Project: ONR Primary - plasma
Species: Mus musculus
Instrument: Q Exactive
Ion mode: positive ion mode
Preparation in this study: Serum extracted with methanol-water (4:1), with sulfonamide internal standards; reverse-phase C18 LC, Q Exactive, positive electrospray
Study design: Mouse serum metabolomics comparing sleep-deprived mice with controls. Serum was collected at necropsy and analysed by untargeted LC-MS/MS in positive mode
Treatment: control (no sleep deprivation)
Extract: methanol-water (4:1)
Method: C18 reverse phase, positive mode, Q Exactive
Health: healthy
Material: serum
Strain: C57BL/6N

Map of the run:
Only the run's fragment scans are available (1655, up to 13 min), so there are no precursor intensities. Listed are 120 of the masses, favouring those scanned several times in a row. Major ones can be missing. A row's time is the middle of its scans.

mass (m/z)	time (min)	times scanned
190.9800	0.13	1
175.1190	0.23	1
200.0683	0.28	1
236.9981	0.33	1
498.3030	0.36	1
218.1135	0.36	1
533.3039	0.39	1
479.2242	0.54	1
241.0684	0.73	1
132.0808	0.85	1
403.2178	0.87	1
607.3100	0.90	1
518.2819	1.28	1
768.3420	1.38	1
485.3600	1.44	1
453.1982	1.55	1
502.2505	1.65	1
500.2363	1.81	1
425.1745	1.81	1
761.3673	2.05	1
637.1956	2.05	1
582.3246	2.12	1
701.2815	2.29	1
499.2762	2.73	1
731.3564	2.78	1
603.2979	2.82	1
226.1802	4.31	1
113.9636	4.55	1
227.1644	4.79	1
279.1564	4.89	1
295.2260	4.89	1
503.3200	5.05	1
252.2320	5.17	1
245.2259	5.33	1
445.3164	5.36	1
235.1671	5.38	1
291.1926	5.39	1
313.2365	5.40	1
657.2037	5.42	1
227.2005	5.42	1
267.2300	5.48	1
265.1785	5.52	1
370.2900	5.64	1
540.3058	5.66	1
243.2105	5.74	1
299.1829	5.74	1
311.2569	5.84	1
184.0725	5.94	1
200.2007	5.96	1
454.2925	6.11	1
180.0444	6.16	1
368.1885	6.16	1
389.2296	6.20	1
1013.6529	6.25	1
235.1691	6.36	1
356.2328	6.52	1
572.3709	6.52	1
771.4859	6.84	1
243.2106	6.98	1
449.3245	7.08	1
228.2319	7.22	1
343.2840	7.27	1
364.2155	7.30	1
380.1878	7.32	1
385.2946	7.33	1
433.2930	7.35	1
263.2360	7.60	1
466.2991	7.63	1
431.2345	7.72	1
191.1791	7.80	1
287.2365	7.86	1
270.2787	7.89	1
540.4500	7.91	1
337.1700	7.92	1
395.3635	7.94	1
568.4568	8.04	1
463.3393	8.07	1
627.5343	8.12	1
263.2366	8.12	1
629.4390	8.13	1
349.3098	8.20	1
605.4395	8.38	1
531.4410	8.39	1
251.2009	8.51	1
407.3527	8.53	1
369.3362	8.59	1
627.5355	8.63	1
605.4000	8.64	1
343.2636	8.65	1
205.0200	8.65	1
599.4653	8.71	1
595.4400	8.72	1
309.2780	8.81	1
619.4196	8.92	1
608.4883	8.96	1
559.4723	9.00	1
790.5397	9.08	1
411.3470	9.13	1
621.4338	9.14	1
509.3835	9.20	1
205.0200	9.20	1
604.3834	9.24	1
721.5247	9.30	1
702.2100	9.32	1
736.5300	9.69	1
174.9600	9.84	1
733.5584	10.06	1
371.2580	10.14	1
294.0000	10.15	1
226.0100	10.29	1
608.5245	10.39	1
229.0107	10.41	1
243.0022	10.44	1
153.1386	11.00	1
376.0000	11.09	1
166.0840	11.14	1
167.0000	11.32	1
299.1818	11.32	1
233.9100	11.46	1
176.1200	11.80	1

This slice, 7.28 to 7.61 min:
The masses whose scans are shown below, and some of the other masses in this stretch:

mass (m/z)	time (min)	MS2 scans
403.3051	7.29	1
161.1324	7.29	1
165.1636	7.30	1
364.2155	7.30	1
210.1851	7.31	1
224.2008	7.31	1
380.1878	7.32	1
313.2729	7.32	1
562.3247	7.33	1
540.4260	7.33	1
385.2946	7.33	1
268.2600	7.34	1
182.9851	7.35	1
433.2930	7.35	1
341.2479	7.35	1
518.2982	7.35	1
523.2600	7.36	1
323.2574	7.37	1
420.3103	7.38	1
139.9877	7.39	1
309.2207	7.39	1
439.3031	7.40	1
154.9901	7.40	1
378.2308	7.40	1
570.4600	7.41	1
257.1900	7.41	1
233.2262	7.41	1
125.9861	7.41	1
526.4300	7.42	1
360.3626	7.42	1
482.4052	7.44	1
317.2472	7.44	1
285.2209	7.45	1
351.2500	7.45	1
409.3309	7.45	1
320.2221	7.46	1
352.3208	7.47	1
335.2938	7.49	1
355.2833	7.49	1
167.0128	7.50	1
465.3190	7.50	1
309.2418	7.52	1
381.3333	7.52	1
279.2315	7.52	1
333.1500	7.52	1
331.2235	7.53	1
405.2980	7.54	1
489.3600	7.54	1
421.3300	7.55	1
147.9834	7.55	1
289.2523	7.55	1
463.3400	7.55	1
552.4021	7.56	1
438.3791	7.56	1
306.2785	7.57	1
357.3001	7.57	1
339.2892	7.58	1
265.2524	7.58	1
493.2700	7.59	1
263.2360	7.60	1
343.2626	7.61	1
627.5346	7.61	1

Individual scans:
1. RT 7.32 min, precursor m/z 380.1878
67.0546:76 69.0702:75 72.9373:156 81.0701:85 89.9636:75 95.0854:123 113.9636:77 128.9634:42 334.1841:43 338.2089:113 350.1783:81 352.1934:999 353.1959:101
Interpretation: Neutral losses: CO to 352.1934. Fragments with one fitting formula: 95.0854 C7H11+, 81.0701 C6H9+, 69.0702 C5H9+, 67.0546 C5H7+. Candidate ion formulas, none certain: C20H30NO4S+ 0.42.

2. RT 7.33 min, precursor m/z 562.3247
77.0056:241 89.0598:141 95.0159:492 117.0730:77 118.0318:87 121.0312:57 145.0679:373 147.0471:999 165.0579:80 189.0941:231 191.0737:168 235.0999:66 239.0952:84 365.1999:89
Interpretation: Fragments with one fitting formula: 89.0598 C4H9O2+. Candidate ion formulas, none certain: C24H52NO11S+ 0.10.

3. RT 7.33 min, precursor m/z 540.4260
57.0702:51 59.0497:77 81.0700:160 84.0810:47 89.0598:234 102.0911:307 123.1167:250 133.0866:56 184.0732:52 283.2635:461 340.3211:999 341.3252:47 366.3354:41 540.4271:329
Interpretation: The ion is C31H58NO6+. Class: Fatty Acyls.
Annotated peaks: m/z 57.0702 C4H9+; m/z 59.0497 C3H7O+; m/z 81.0700 C6H9+; m/z 84.0810 C5H10N+; m/z 102.0911 C5H12NO+; m/z 123.1167 C9H15+; m/z 283.2635 C18H35O2+; m/z 340.3211 C21H42NO2+; m/z 366.3354 C23H44NO2+; m/z 540.4271 C31H58NO6+ (precursor)

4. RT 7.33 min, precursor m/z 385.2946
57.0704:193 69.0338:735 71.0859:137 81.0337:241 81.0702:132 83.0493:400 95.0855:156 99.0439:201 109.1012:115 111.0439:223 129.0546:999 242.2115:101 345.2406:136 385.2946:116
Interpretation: [M+H-H2O]+ of C22H42O6; a weak lead is Span 40, CCCCCCCCCCCCCCCC(=O)OCC(O)C1OCC(O)C1O or something close to it. Class: Fatty Acyls.
Annotated peaks: m/z 57.0704 C4H9+; m/z 69.0338 C4H5O+; m/z 71.0859 C5H11+; m/z 81.0337 C5H5O+; m/z 81.0702 C6H9+; m/z 83.0493 C5H7O+; m/z 95.0855 C7H11+; m/z 99.0439 C5H7O2+; m/z 109.1012 C8H13+; m/z 111.0439 C6H7O2+; m/z 129.0546 C6H9O3+; m/z 385.2946 C22H41O5+ (precursor)

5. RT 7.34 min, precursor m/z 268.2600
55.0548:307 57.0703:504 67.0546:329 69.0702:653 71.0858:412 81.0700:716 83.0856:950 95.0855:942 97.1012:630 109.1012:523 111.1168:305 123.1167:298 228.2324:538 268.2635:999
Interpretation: Fragments with one fitting formula: 67.0546 C5H7+, 57.0703 C4H9+, 55.0548 C4H7+.

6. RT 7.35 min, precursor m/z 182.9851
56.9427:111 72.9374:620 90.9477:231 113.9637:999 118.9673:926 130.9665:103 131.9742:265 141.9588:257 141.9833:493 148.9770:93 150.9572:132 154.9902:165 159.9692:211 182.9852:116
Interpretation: Likely inorganic or metal-containing ion.

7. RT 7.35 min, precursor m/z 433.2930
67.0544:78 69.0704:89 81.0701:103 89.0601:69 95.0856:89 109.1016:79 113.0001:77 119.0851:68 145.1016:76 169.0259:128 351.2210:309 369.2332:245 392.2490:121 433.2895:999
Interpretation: Fragments with one fitting formula: 145.1016 C11H13+, 119.0851 C9H11+, 109.1016 C8H13+, 95.0856 C7H11+, 89.0601 C4H9O2+, 81.0701 C6H9+, 69.0704 C5H9+, 67.0544 C5H7+.

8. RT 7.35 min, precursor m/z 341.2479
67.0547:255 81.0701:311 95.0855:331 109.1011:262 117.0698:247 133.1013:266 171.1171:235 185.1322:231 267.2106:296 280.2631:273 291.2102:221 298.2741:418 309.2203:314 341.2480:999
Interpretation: Ion formula probably C23H33O2+.
Annotated peaks: m/z 67.0547 C5H7+; m/z 81.0701 C6H9+; m/z 95.0855 C7H11+; m/z 109.1011 C8H13+; m/z 117.0698 C9H9+; m/z 133.1013 C10H13+; m/z 171.1171 C13H15+; m/z 185.1322 C14H17+; m/z 267.2106 C20H27+; m/z 291.2102 C22H27+; m/z 309.2203 C22H29O+; m/z 341.2480 C23H33O2+ (precursor)

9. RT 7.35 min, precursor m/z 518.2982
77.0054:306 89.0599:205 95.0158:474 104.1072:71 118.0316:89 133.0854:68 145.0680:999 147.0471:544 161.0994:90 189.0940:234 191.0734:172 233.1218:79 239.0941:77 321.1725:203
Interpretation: Fragments with one fitting formula: 104.1072 C5H14NO+, 89.0599 C4H9O2+.

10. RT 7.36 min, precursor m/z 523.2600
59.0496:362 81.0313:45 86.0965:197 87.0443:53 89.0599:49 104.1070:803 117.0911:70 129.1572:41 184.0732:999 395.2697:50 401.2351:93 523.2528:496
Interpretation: Fragments with one fitting formula: 117.0911 C6H13O2+, 104.1070 C5H14NO+, 87.0443 C4H7O2+, 86.0965 C5H12N+, 59.0496 C3H7O+. Candidate ion formulas, none certain: C28H40N2NaO4S+ 0.11; C33H35N2O4+ 0.09.

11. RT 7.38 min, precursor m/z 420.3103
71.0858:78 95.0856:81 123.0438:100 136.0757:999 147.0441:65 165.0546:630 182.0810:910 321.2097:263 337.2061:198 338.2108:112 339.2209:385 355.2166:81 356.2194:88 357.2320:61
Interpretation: Putatively Tyr-C16:0 (C25H41NO4, [M+H]+): CCCCCCCCCCCCCCCC(=O)NC(Cc1ccc(O)cc1)C(=O)O Chain, branch and double-bond positions are not determined. Class: Organic acids and derivatives / Carboxylic acids and derivatives.
Annotated peaks: m/z 71.0858 C5H11+; m/z 95.0856 C7H11+; m/z 123.0438 C7H7O2+; m/z 136.0757 C8H10NO+; m/z 147.0441 C9H7O2+; m/z 165.0546 C9H9O3+; m/z 182.0810 C9H12NO3+

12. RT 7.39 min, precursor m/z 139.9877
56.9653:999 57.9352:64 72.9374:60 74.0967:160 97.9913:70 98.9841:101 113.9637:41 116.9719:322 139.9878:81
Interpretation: Likely inorganic or metal-containing ion.

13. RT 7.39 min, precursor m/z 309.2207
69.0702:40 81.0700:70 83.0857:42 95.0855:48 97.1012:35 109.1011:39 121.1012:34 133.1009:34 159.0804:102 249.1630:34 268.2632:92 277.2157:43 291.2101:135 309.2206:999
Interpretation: The ion is C22H29O+. May be an in-source fragment.
Annotated peaks: m/z 69.0702 C5H9+; m/z 81.0700 C6H9+; m/z 83.0857 C6H11+; m/z 95.0855 C7H11+; m/z 97.1012 C7H13+; m/z 109.1011 C8H13+; m/z 121.1012 C9H13+; m/z 133.1009 C10H13+; m/z 159.0804 C11H11O+; m/z 249.1630 C19H21+; m/z 291.2101 C22H27+; m/z 309.2206 C22H29O+ (precursor)

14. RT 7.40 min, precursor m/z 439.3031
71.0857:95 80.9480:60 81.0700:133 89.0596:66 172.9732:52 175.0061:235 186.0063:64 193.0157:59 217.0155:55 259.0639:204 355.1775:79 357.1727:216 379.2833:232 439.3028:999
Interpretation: The ion is C23H44NaO6+. A better scan would help confirm this.

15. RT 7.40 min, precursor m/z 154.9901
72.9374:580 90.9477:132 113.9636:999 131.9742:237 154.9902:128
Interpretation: Likely inorganic or metal-containing ion.

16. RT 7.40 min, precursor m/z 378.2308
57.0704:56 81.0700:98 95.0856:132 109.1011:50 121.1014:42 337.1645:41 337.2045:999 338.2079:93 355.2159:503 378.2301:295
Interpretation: Fragments with one fitting formula: 95.0856 C7H11+, 81.0700 C6H9+, 57.0704 C4H9+.

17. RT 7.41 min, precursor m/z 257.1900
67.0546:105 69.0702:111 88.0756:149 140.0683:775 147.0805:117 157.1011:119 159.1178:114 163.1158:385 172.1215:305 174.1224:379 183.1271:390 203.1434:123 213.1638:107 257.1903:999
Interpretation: The ion is C18H25O+. A better scan would help confirm this.

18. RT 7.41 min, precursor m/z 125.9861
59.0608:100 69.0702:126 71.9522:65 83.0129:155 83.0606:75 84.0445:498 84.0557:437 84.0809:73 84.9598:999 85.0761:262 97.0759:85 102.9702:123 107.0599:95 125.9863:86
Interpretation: No confident match or formula.

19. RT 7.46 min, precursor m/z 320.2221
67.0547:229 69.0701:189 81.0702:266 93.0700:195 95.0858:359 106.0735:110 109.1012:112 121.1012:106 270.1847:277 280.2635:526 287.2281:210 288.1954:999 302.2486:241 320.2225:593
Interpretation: Neutral losses: CH4O to 288.1954. Fragments with one fitting formula: 121.1012 C9H13+, 109.1012 C8H13+, 95.0858 C7H11+, 93.0700 C7H9+, 81.0702 C6H9+, 69.0701 C5H9+, 67.0547 C5H7+.

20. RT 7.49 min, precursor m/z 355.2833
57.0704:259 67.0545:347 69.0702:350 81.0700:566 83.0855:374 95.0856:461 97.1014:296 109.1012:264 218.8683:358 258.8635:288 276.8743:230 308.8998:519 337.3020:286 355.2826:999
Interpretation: Ion formula probably C21H39O4+.
Annotated peaks: m/z 57.0704 C4H9+; m/z 67.0545 C5H7+; m/z 69.0702 C5H9+; m/z 81.0700 C6H9+; m/z 83.0855 C6H11+; m/z 95.0856 C7H11+; m/z 97.1014 C7H13+; m/z 109.1012 C8H13+; m/z 355.2826 C21H39O4+ (precursor)

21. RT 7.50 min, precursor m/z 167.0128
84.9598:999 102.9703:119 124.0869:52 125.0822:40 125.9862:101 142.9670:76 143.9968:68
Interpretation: Likely inorganic or metal-containing ion.

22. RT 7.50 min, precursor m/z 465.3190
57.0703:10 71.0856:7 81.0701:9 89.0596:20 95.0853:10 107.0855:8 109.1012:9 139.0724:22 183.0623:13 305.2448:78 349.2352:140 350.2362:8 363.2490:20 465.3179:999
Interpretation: Ion C25H46NaO6+, likely [M+Na]+ of C25H46O6; structure open.
Annotated peaks: m/z 57.0703 C4H9+; m/z 71.0856 C5H11+; m/z 81.0701 C6H9+; m/z 95.0853 C7H11+; m/z 107.0855 C8H11+; m/z 109.1012 C8H13+; m/z 139.0724 C6H12NaO2+; m/z 183.0623 C7H12NaO4+; m/z 305.2448 C18H34NaO2+; m/z 349.2352 C19H34NaO4+; m/z 465.3179 C25H46NaO6+ (precursor)

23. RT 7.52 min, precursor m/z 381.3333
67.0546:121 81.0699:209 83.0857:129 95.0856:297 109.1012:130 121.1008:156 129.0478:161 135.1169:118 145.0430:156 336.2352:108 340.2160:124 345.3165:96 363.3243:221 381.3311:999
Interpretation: Fragments with one fitting formula: 135.1169 C10H15+, 121.1008 C9H13+, 109.1012 C8H13+, 95.0856 C7H11+, 83.0857 C6H11+, 81.0699 C6H9+, 67.0546 C5H7+. Candidate ion formulas, none certain: C22H46NaO3+ 0.14.

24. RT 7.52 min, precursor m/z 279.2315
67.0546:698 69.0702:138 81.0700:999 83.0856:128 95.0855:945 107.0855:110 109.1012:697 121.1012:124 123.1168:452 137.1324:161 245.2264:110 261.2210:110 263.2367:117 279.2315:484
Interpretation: The ion is C18H31O2+. Class: Fatty Acyls.
Annotated peaks: m/z 67.0546 C5H7+; m/z 69.0702 C5H9+; m/z 81.0700 C6H9+; m/z 83.0856 C6H11+; m/z 95.0855 C7H11+; m/z 107.0855 C8H11+; m/z 109.1012 C8H13+; m/z 121.1012 C9H13+; m/z 123.1168 C9H15+; m/z 137.1324 C10H17+; m/z 261.2210 C18H29O+; m/z 279.2315 C18H31O2+ (precursor)

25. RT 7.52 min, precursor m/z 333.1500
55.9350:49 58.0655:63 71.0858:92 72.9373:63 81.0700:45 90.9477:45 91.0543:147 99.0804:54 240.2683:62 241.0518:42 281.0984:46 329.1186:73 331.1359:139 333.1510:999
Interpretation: Likely iron adduct ion: FeC16H27N3O+.

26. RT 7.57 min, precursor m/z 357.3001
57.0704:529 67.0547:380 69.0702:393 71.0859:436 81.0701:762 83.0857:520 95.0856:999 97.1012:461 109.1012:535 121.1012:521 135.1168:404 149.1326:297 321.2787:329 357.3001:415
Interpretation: [M+H]+ of MG 18:1, C21H40O4.
Annotated peaks: m/z 57.0704 C4H9+; m/z 67.0547 C5H7+; m/z 69.0702 C5H9+; m/z 71.0859 C5H11+; m/z 81.0701 C6H9+; m/z 83.0857 C6H11+; m/z 95.0856 C7H11+; m/z 97.1012 C7H13+; m/z 109.1012 C8H13+; m/z 121.1012 C9H13+; m/z 135.1168 C10H15+; m/z 149.1326 C11H17+; m/z 321.2787 C21H37O2+; m/z 357.3001 C21H41O4+ (precursor)

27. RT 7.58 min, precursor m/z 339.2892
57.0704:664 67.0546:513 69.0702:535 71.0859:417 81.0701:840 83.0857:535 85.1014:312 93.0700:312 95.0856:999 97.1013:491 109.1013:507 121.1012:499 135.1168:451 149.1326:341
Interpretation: Elutes with scan 26, and the two masses fit one molecule, C21H40O4, as [M+H]+ there and [M+H-H2O]+ here. So this ion is probably C21H39O3+.
Annotated peaks: m/z 57.0704 C4H9+; m/z 67.0546 C5H7+; m/z 69.0702 C5H9+; m/z 71.0859 C5H11+; m/z 81.0701 C6H9+; m/z 83.0857 C6H11+; m/z 85.1014 C6H13+; m/z 93.0700 C7H9+; m/z 95.0856 C7H11+; m/z 97.1013 C7H13+; m/z 109.1013 C8H13+; m/z 121.1012 C9H13+; m/z 135.1168 C10H15+; m/z 149.1326 C11H17+

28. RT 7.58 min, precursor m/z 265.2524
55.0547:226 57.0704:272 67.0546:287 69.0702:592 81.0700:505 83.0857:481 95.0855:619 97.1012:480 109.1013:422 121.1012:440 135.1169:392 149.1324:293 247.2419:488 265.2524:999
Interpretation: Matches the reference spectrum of FA 18:1: C18H34O2, ion [M+H-H2O]+. Class: fatty acid.
Annotated peaks: m/z 55.0547 C4H7+; m/z 57.0704 C4H9+; m/z 67.0546 C5H7+; m/z 69.0702 C5H9+; m/z 81.0700 C6H9+; m/z 83.0857 C6H11+; m/z 95.0855 C7H11+; m/z 97.1012 C7H13+; m/z 109.1013 C8H13+; m/z 121.1012 C9H13+; m/z 135.1169 C10H15+; m/z 149.1324 C11H17+; m/z 247.2419 C18H31+; m/z 265.2524 C18H33O+ (precursor)

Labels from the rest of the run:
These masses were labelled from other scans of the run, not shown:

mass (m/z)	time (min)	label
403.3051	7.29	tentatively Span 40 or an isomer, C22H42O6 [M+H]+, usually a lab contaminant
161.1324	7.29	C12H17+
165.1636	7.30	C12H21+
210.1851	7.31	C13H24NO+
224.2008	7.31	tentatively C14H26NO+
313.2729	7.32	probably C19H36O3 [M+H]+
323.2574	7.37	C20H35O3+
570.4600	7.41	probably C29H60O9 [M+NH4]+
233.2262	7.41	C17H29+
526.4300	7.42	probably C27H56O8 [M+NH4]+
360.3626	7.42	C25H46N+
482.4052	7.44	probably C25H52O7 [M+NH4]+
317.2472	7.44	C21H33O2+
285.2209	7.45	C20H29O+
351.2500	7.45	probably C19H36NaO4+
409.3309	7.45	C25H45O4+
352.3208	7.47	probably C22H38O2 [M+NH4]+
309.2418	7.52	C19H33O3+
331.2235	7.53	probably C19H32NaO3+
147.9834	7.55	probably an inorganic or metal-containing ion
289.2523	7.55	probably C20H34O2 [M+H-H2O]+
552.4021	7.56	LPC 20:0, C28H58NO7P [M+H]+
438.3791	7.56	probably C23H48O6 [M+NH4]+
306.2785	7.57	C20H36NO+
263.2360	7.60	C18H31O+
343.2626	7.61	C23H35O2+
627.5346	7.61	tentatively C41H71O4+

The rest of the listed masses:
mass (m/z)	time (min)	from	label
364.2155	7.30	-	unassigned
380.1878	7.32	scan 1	unassigned
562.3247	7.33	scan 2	unassigned
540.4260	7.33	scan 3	C31H58NO6+
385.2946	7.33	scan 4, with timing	probably [M+H-H2O]+ of the molecule that gives 403.3051 (tentatively Span 40 or an isomer), usually a lab contaminant
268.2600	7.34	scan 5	unassigned
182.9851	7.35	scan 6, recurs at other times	probably an inorganic or metal-containing ion (perhaps background, or a peak's tail)
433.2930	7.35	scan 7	unassigned
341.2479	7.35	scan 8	tentatively C23H33O2+
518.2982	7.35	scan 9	unassigned
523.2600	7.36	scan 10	unassigned
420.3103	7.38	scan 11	putatively Tyr-C16:0 or an isomer, C25H41NO4 [M+H]+
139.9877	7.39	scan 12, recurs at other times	probably an inorganic or metal-containing ion (perhaps background, or a peak's tail)
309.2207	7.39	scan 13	probably C22H29O+
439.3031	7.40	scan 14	probably C23H44NaO6+
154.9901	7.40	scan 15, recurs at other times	probably an inorganic or metal-containing ion (perhaps background, or a peak's tail)
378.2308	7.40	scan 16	unassigned
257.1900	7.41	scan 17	probably C18H25O+
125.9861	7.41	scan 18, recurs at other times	unassigned (perhaps background, or a peak's tail)
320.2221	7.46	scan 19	unassigned
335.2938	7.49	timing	probably [M+H]+ of the molecule that gives 352.3208 (C22H38O2)
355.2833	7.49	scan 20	tentatively C21H39O4+
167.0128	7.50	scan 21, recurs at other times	probably an inorganic or metal-containing ion (perhaps background, or a peak's tail)
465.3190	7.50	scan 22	probably C25H46O6 [M+Na]+
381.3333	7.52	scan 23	unassigned
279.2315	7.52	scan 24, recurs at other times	C18H31O2+ (perhaps background, or a peak's tail)
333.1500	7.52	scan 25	probably an iron adduct ion
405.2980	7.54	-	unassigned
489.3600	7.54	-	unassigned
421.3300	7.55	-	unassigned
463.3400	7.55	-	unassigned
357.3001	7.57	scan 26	MG 18:1, C21H40O4 [M+H]+
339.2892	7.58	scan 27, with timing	probably [M+H-H2O]+ of the molecule that gives 357.3001 (MG 18:1)
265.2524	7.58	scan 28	putatively FA 18:1, C18H34O2 [M+H-H2O]+
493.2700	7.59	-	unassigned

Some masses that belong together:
- At 7.29 min, 2 masses probably come from one molecule, tentatively Span 40 or an isomer (C22H42O6), usually a lab contaminant: 403.3051 [M+H]+ and 385.2946 [M+H-H2O]+.
- At 7.47 min, 2 masses probably come from one molecule, C22H38O2: 352.3208 [M+NH4]+ and 335.2938 [M+H]+.
- At 7.57 min, 2 masses probably come from one molecule, MG 18:1 (C21H40O4): 357.3001 [M+H]+ and 339.2892 [M+H-H2O]+.